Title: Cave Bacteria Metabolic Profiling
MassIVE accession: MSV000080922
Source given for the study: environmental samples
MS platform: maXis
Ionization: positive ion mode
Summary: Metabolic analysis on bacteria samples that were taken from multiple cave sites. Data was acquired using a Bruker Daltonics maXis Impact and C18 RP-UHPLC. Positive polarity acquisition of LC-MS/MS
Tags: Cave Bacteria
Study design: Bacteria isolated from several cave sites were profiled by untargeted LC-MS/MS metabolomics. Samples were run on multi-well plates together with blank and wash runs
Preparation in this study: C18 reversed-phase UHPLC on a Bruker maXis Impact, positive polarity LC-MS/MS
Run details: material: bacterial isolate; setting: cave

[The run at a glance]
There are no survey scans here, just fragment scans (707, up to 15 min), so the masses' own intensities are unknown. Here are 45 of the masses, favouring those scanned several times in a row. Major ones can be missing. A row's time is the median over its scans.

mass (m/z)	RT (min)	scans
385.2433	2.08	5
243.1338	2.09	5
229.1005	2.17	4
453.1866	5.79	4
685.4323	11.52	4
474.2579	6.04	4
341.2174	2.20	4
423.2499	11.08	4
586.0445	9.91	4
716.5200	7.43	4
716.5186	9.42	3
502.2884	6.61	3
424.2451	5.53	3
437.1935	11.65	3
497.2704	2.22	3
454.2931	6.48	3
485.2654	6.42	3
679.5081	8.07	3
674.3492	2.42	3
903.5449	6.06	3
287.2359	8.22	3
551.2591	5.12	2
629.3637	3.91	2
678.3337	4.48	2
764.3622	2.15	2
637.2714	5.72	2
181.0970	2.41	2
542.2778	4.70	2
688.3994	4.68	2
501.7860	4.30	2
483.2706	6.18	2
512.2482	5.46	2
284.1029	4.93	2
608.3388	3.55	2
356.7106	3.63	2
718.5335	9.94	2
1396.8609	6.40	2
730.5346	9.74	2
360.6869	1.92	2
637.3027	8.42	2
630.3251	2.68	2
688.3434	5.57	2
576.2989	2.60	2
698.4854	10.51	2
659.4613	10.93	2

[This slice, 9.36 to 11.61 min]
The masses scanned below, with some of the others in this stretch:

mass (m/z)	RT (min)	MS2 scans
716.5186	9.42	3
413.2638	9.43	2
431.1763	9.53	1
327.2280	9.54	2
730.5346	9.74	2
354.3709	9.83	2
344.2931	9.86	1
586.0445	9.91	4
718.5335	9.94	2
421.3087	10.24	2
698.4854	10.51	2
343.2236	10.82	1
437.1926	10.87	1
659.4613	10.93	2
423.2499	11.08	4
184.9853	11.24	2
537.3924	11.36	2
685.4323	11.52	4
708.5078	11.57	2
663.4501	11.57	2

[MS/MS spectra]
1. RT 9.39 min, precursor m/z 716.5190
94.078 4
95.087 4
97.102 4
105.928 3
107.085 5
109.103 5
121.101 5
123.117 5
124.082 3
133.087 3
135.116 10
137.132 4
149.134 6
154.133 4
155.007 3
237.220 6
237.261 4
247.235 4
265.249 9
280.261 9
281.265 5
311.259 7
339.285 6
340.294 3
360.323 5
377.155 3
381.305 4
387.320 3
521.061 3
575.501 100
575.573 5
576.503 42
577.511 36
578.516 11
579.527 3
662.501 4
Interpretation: phosphatidylethanolamine; PE 34:2; C39H74NO8P; [M+H]+.
Peak formulas, by exact mass:
  107.085: C8H11+
  121.101: C9H13+
  123.117: C9H15+
  135.116: C10H15+
  149.134: C11H17+
  237.220: C16H29O+
  280.261: C18H34NO+
  311.259: C19H35O3+
  575.501: C37H67O4+ loss of C2H8NO4P

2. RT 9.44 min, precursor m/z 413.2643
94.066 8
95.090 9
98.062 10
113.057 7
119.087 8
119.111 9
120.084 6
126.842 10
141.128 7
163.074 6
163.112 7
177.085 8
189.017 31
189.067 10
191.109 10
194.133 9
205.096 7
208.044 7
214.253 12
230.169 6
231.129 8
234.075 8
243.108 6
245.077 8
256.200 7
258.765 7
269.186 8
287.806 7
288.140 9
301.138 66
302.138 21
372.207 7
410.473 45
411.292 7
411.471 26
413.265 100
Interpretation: Composition C24H38NaO4+; not identified further. A better scan would help confirm this.

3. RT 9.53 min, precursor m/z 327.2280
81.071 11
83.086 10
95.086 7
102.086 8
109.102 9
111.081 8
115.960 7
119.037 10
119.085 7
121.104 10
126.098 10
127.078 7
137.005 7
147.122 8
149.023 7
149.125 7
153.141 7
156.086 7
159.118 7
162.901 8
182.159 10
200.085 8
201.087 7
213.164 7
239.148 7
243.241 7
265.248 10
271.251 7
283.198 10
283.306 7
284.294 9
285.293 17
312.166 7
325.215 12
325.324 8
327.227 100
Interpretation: Composition C20H32NaO2+; not identified further. This ion alone may not settle the call.

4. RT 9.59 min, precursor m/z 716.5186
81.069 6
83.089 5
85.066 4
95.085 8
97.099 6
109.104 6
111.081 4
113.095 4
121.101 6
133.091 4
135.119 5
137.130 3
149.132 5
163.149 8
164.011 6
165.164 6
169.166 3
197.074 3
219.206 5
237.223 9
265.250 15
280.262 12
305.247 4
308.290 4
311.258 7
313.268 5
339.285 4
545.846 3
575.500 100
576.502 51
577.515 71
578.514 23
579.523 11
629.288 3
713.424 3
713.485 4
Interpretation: phosphatidylethanolamine; PE 34:2; C39H74NO8P; [M+H]+.
Peak formulas, by exact mass:
  81.069: C6H9+
  95.085: C7H11+
  113.095: C7H13O+
  121.101: C9H13+
  135.119: C10H15+
  149.132: C11H17+
  163.149: C12H19+
  164.011: C4H7NO4P+
  165.164: C12H21+
  237.223: C16H29O+
  265.250: C18H33O+
  280.262: C18H34NO+
  311.258: C19H35O3+
  576.502: C36H66NO4+ loss of C3H9O4P
  578.514: C36H68NO4+ loss of C3H7O4P

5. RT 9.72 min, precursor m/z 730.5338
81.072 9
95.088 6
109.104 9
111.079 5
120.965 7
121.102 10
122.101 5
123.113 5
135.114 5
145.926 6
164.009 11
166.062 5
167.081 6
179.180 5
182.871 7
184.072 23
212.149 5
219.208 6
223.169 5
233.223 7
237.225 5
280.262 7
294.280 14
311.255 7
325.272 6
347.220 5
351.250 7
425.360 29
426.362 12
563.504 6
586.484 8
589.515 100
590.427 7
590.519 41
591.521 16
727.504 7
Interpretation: Composition C40H77NO8P+; not identified further.
Peak formulas, by exact mass:
  111.079: C7H11O+
  121.102: C9H13+
  166.062: C5H13NO3P+
  179.180: C13H23+
  184.072: C5H15NO4P+
  223.169: C14H23O2+
  280.262: C18H34NO+
  294.280: C19H36NO+
  311.255: C19H35O3+
  325.272: C20H37O3+
  347.220: C21H31O4+
  351.250: C21H35O4+
  563.504: C36H67O4+ loss of C4H10NO4P
  586.484: C37H64NO4+

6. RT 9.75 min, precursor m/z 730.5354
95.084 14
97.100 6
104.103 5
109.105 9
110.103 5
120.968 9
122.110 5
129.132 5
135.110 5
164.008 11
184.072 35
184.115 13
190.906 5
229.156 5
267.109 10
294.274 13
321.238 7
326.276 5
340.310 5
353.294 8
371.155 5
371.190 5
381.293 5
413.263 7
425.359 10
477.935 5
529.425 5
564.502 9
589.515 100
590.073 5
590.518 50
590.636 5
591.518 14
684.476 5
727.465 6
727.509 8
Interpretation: Composition C40H77NO8P+; not identified further. Class: Glycerophospholipids.
Peak formulas, by exact mass:
  97.100: C7H13+
  120.968: C2H2O4P+
  184.072: C5H15NO4P+
  229.156: C16H21O+
  413.263: C19H42O7P+
  564.502: C35H66NO4+ loss of C5H11O4P

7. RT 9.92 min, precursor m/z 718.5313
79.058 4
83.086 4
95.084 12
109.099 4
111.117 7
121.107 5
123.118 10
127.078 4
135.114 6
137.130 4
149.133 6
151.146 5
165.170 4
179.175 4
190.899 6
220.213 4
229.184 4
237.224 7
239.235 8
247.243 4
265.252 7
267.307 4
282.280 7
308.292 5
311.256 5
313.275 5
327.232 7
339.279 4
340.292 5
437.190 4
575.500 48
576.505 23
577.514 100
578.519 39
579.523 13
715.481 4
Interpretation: Best ion formula, uncertain: C39H77NO8P+. A better scan would help confirm this.
Peak formulas, by exact mass:
  95.084: C7H11+
  111.117: C8H15+
  123.118: C9H15+
  149.133: C11H17+
  151.146: C11H19+
  237.224: C16H29O+
  239.235: C16H31O+
  247.243: C18H31+
  265.252: C18H33O+
  282.280: C18H36NO+
  308.292: C20H38NO+
  311.256: C19H35O3+
  313.275: C19H37O3+

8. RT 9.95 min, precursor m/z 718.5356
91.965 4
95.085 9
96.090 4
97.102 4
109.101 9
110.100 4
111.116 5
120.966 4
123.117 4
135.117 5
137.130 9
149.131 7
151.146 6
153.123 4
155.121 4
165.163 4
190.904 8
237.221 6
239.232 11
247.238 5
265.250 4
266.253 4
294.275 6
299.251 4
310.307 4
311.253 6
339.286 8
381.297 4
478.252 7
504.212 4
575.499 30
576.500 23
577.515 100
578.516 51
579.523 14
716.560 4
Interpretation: PE 34:1, C39H76NO8P, [M+H]+; phosphatidylethanolamine by its class-specific fragments. Only the total of carbons and double bonds is known.
Peak formulas, by exact mass:
  95.085: C7H11+
  109.101: C8H13+
  111.116: C8H15+
  123.117: C9H15+
  135.117: C10H15+
  149.131: C11H17+
  237.221: C16H29O+
  265.250: C18H33O+
  339.286: C21H39O3+
  478.252: C22H41NO8P+
  576.500: C36H66NO4+
  578.516: C36H68NO4+ loss of C3H9O4P

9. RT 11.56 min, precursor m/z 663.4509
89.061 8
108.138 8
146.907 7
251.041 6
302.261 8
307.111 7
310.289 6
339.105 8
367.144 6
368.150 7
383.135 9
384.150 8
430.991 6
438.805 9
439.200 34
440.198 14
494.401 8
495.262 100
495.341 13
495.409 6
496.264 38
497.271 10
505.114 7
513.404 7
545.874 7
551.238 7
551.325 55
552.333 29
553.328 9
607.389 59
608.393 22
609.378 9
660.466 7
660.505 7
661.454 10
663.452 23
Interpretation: Composition C42H64O4P+; not identified further.
Peak formulas, by exact mass:
  367.144: C22H24O3P+
  439.200: C26H32O4P+
  495.262: C30H40O4P+ loss of C12H24
  551.325: C34H48O4P+ loss of C8H16
  607.389: C38H56O4P+ loss of C4H8
  663.452: C42H64O4P+ (precursor)

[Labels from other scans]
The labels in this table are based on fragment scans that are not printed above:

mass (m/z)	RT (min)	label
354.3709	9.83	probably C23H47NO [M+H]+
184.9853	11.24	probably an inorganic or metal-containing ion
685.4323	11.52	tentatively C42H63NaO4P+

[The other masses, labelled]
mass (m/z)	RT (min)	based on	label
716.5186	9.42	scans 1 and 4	PE 34:2, C39H74NO8P [M+H]+
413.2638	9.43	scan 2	probably C24H38NaO4+
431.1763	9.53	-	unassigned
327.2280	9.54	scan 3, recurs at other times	probably C20H32NaO2+ (perhaps background, or a peak's tail)
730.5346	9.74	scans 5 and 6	C40H77NO8P+
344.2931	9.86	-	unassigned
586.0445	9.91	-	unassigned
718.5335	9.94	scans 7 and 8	PE 34:1, C39H76NO8P [M+H]+
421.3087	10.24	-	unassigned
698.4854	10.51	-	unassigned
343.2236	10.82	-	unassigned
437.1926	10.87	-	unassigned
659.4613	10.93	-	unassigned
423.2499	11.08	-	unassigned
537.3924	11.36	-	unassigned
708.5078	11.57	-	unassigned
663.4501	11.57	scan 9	C42H64O4P+